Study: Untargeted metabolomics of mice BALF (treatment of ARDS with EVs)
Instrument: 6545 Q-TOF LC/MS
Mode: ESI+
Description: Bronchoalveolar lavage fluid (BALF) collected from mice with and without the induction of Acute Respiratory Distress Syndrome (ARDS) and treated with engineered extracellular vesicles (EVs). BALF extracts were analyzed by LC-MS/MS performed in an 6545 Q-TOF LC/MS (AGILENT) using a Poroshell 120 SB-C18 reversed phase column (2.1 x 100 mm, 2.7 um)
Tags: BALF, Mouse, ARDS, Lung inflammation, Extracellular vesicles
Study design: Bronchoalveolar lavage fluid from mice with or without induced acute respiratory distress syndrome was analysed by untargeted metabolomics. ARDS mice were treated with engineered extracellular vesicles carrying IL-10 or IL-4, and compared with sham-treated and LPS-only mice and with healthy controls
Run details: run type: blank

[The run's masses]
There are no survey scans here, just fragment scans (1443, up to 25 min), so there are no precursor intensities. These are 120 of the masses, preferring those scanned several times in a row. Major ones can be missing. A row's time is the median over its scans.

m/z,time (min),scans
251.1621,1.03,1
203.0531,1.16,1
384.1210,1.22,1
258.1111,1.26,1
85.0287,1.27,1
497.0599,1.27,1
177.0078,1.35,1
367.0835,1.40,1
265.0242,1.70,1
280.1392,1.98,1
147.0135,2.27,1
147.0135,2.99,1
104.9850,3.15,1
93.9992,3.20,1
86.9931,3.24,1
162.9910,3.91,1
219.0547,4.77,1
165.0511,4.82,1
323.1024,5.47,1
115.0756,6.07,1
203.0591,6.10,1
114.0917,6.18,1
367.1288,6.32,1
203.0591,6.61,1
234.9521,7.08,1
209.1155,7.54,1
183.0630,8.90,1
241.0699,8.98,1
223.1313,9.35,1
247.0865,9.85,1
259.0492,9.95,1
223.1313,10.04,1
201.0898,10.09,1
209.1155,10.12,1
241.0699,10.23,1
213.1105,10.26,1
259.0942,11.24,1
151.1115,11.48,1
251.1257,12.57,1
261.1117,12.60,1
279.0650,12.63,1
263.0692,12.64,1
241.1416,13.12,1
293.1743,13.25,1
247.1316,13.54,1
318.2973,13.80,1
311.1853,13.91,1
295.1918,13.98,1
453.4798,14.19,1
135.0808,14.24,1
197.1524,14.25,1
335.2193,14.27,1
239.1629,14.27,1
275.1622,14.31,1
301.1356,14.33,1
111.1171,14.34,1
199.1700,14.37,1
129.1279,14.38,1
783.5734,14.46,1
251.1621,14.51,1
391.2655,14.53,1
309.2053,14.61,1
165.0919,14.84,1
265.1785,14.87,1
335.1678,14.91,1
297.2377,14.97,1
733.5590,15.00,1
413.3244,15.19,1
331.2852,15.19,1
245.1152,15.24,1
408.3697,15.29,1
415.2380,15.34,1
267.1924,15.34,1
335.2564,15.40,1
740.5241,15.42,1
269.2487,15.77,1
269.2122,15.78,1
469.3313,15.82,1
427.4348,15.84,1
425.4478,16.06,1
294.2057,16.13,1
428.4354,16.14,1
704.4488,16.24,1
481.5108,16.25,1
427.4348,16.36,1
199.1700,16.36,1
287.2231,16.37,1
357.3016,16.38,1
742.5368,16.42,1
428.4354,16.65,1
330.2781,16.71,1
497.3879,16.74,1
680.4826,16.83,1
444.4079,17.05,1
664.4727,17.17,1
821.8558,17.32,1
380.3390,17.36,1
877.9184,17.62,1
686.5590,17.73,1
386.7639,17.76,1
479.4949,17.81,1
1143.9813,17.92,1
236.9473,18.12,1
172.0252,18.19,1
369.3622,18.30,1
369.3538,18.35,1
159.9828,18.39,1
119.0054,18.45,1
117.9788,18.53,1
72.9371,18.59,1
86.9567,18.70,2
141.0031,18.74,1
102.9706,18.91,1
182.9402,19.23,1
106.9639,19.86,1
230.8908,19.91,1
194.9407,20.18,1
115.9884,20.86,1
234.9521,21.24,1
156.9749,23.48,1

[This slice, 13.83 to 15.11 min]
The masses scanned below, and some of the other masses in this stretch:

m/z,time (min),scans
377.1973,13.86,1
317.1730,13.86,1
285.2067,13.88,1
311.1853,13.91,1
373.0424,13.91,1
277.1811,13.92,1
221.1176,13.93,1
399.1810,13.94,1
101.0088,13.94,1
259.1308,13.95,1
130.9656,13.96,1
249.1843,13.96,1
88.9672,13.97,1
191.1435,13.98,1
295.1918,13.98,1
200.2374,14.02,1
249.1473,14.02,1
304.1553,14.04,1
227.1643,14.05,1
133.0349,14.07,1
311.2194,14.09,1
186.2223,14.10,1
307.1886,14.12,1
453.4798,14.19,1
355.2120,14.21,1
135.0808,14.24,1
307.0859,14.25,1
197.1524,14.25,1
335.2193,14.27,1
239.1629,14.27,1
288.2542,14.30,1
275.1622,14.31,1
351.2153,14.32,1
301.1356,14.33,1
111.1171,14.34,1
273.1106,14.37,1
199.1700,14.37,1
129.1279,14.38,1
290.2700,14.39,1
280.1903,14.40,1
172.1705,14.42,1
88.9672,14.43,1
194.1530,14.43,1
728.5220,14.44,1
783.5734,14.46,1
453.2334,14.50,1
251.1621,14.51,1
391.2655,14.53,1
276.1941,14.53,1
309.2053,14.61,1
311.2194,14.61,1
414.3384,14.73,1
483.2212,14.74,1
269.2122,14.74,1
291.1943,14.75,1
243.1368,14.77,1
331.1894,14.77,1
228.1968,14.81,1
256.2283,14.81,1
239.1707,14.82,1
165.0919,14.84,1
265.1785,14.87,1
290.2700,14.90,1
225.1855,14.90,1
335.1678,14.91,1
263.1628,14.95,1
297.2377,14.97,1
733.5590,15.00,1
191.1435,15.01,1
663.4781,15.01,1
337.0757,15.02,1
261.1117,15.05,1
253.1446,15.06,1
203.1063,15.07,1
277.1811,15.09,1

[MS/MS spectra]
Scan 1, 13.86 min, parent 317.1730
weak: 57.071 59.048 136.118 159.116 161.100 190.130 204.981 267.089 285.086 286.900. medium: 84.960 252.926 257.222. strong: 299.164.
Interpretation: No confident formula. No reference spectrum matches.

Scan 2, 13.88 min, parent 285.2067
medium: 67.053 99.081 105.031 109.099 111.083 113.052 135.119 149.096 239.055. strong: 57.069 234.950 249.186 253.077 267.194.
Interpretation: The ion is C16H29O4+. Some main peaks are unassigned, so the spectrum may be mixed.

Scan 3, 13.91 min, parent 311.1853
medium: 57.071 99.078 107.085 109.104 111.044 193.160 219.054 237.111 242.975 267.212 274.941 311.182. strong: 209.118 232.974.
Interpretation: Ion formula probably C17H27O5+. This spectrum alone may not be enough to confirm it. Some main peaks are unassigned, so the spectrum may be mixed.

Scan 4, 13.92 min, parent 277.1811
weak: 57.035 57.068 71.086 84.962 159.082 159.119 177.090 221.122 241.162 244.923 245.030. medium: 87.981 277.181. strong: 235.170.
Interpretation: C17H25O3+; most likely C17H24O3 as [M+H]+. No structure assigned. Estimated probability 0.82.
Peaks:
- 277.181 precursor
- 235.170 C15H23O2+ (loss of C2H2O)
- 177.090 C11H13O2+
- 71.086 C5H11+
- 57.035 C3H5O+

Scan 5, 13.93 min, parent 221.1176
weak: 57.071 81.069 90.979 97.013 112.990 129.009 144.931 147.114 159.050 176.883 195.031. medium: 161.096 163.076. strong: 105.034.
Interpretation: C13H17O3+; most likely C13H16O3 as [M+H]+. No structure assigned. This scan alone may not settle the call. Estimated probability 0.77.
Peaks:
- 163.076 C10H11O2+ (loss of C3H6O)
- 161.096 C11H13O+ (loss of C2H4O2)
- 105.034 C7H5O+
- 57.071 C4H9+

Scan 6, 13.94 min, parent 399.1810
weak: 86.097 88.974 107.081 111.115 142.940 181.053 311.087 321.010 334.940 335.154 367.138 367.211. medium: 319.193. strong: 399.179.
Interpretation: No confident formula. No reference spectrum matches.

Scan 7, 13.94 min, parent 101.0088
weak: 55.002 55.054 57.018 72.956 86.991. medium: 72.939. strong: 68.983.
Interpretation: Likely inorganic or metal-containing ion. Estimated probability 0.80.

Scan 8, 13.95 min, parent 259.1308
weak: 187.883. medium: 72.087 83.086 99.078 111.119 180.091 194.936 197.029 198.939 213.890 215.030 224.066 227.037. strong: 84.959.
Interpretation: Ion formula probably C14H20NaO3+. This ion alone may not settle the call. Some main peaks are unassigned, so the spectrum may be mixed.

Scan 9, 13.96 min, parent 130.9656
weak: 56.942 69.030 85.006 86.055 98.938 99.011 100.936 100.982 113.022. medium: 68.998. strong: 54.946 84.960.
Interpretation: Likely inorganic or metal-containing ion. Estimated probability 0.80.

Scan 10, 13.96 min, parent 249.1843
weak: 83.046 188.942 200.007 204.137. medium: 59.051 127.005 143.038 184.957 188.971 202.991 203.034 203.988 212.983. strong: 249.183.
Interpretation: Ion formula probably C14H26NaO2+. This ion alone may not settle the call. Some main peaks are unassigned, so the spectrum may be mixed.

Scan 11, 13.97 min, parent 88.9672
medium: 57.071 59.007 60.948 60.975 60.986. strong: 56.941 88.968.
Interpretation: Likely inorganic or metal-containing ion. Estimated probability 0.80.

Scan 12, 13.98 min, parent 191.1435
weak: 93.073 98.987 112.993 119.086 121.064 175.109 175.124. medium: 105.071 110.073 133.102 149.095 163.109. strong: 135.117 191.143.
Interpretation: The ion is C13H19O+.

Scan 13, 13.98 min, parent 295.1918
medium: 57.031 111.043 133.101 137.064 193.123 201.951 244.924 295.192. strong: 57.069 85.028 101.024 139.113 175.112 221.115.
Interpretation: C17H27O4+; most likely C17H26O4 as [M+H]+. No structure assigned. Estimated probability 0.83.
Peaks:
- 295.192 precursor
- 193.123 C12H17O2+
- 175.112 C12H15O+
- 139.113 C9H15O+
- 133.101 C10H13+
- 111.043 C6H7O2+
- 101.024 C4H5O3+
- 85.028 C4H5O2+
- 57.069 C4H9+

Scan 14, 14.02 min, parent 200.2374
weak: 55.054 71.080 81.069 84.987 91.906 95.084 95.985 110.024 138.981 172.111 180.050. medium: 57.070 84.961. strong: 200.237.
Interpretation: Ion formula probably C13H30N+.

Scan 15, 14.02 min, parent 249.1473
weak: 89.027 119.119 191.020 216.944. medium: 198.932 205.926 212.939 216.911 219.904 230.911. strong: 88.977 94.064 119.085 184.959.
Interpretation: Ion formula probably C13H22NaO3+. This scan alone may not settle the call. Some main peaks are unassigned, so the spectrum may be mixed.

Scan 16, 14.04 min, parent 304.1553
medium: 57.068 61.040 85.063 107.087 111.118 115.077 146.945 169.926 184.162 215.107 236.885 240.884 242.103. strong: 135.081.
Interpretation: The ion is C17H22NO4+. Some main peaks are unassigned, so the spectrum may be mixed.

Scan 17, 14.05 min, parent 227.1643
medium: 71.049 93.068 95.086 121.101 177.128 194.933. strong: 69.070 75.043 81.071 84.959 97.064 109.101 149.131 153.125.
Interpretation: The ion is C13H23O3+. Estimated probability 0.94.
Peaks:
- 177.128 C12H17O+
- 121.101 C9H13+
- 109.101 C8H13+
- 97.064 C6H9O+
- 95.086 C7H11+
- 81.071 C6H9+
- 75.043 C3H7O2+
- 71.049 C4H7O+
- 69.070 C5H9+

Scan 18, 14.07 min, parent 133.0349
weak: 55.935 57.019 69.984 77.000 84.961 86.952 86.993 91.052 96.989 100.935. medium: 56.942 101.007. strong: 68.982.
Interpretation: Reads as magnesium adduct ion (MgC3H9O4+). Estimated probability 0.74.

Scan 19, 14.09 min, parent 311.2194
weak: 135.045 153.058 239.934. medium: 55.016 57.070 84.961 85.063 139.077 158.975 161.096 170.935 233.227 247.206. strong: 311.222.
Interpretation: No confident formula. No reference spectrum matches.

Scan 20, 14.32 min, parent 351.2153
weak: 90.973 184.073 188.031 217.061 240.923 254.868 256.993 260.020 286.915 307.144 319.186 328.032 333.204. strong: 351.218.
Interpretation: Neutral losses: H2O to 333.204. No confident formula. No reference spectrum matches.

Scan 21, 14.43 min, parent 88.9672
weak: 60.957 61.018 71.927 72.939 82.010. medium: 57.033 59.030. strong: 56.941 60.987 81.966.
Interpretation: Neutral losses: CH4O to 56.941. No confident formula. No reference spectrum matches.

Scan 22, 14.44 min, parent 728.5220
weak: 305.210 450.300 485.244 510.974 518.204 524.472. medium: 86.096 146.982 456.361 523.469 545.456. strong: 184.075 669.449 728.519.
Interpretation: The ion is C38H76NNaO8P+. Estimated probability 0.91.
Peaks:
- 728.519 precursor
- 669.449 C35H67NaO8P+ (loss of C3H9N)
- 450.300 C22H45NO6P+
- 146.982 C2H5NaO4P+
- 86.096 C5H12N+

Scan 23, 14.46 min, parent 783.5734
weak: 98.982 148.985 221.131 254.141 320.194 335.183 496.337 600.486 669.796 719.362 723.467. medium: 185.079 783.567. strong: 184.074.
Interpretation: A weak lead: PC 36:4, C44H80NO8P, [M+H]+. What was isolated is the M+1 isotope of that ion. Estimated probability 0.55.

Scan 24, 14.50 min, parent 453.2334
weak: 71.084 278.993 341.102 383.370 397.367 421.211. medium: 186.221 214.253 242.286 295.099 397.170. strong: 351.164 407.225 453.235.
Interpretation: Neutral losses: CH2O2 to 407.225, C4H8 to 397.170. No confident formula. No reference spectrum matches.

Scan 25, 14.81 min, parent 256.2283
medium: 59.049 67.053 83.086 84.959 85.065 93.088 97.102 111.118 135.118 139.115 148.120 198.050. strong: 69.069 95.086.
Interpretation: The ion is C15H30NO2+. Estimated probability 0.97.
Peaks:
- 135.118 C10H15+
- 111.118 C8H15+
- 97.102 C7H13+
- 95.086 C7H11+
- 85.065 C5H9O+
- 83.086 C6H11+
- 69.069 C5H9+
- 67.053 C5H7+
- 59.049 C3H7O+

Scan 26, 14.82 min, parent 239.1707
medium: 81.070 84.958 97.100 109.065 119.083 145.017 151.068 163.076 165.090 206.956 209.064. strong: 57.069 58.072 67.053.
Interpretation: No confident formula. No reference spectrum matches.

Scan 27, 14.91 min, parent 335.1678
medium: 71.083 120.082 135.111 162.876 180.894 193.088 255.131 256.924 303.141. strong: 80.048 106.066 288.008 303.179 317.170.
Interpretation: Neutral losses: CH4O to 303.141. No confident formula. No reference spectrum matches.

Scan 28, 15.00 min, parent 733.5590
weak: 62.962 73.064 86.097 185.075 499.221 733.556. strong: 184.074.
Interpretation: Ion formula probably C39H78N2O8P+. Estimated probability 0.60.
Peaks:
- 733.556 precursor
- 184.074 C5H15NO4P+

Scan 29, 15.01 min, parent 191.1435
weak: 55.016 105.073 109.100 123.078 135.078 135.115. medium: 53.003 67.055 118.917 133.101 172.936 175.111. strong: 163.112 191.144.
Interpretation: C13H19O+; most likely C13H18O as [M+H]+. No structure assigned. Estimated probability 0.77.
Peaks:
- 191.144 precursor
- 175.111 C12H15O+ (loss of CH4)
- 163.112 C11H15O+ (loss of C2H4)
- 133.101 C10H13+ (loss of C3H6O)
- 109.100 C8H13+ (loss of C5H6O)
- 67.055 C5H7+
- 53.003 C3HO+

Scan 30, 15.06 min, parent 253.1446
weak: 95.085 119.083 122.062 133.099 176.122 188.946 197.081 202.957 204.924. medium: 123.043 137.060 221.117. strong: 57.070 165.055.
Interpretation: C14H21O4+; most likely C14H20O4 as [M+H]+. No structure assigned. Estimated probability 0.95.
Peaks:
- 221.117 C13H17O3+ (loss of CH4O)
- 197.081 C10H13O4+ (loss of C4H8)
- 165.055 C9H9O3+ (loss of C5H12O)
- 137.060 C8H9O2+
- 123.043 C7H7O2+
- 95.085 C7H11+
- 57.070 C4H9+

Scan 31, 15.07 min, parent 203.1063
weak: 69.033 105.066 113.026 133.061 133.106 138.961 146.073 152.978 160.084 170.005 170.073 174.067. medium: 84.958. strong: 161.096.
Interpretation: The ion is C13H15O2+. This scan alone may not settle the call. Estimated probability 0.93.
Peaks:
- 161.096 C11H13O+ (loss of C2H2O)
- 69.033 C4H5O+

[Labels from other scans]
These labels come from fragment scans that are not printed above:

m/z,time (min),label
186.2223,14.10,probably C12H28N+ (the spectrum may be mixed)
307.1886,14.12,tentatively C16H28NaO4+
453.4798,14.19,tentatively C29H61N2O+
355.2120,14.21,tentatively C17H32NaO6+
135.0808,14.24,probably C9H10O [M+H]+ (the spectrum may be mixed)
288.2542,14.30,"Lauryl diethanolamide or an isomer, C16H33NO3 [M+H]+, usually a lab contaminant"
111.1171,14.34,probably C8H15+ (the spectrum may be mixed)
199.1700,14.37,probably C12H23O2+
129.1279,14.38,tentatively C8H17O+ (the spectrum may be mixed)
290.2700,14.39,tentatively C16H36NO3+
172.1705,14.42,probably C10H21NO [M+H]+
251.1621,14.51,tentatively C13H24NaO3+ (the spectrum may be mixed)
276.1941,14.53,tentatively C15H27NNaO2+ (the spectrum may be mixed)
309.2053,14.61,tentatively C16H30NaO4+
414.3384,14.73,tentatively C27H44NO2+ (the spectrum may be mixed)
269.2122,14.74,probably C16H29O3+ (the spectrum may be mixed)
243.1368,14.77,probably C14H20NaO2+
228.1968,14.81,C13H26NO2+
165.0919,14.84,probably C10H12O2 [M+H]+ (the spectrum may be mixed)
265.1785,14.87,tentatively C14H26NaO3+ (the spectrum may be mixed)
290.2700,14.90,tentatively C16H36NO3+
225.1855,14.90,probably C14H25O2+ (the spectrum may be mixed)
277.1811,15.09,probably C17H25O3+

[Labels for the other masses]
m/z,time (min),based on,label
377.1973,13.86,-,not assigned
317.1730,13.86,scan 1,not assigned
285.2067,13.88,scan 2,probably C16H29O4+ (the spectrum may be mixed)
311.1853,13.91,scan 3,tentatively C17H27O5+ (the spectrum may be mixed)
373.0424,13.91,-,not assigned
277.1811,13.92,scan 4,probably C17H24O3 [M+H]+
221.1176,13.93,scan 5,probably C13H16O3 [M+H]+
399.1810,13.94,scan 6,not assigned
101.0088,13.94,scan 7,probably an inorganic or metal-containing ion
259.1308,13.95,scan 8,tentatively C14H20NaO3+ (the spectrum may be mixed)
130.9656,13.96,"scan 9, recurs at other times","probably an inorganic or metal-containing ion (perhaps background, or a peak's tail)"
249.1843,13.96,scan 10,tentatively C14H26NaO2+ (the spectrum may be mixed)
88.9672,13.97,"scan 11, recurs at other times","probably an inorganic or metal-containing ion (perhaps background, or a peak's tail)"
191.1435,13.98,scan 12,probably C13H19O+
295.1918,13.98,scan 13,probably C17H26O4 [M+H]+
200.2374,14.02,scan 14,tentatively C13H30N+
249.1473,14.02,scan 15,tentatively C13H22NaO3+ (the spectrum may be mixed)
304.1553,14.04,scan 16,probably C17H22NO4+ (the spectrum may be mixed)
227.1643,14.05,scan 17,C13H23O3+
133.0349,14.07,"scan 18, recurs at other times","probably a magnesium adduct ion (perhaps background, or a peak's tail)"
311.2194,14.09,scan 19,not assigned
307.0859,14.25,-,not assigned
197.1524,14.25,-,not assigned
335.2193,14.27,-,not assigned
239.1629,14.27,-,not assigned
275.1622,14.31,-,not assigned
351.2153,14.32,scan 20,not assigned
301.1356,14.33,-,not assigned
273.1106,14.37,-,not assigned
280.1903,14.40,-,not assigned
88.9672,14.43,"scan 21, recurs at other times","not assigned (perhaps background, or a peak's tail)"
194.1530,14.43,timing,probably [M+Na]+ of the molecule that gives 172.1705 (C10H21NO)
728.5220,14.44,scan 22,C38H76NNaO8P+
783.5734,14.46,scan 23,perhaps an isotope peak of C44H81NO8P+
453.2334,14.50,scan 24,not assigned
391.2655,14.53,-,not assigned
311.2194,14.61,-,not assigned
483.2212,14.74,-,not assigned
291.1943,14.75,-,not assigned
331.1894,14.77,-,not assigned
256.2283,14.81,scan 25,C15H30NO2+
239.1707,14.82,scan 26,not assigned
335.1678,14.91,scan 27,not assigned
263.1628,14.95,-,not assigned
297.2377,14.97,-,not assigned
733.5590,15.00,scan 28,tentatively C39H78N2O8P+
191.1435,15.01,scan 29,probably C13H18O [M+H]+
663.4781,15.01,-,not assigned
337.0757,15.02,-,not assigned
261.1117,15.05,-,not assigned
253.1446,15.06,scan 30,probably C14H20O4 [M+H]+
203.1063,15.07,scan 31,probably C13H15O2+

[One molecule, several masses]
- At 14.42 min, 2 masses probably come from one molecule, C10H21NO: 172.1705 [M+H]+ and 194.1530 [M+Na]+.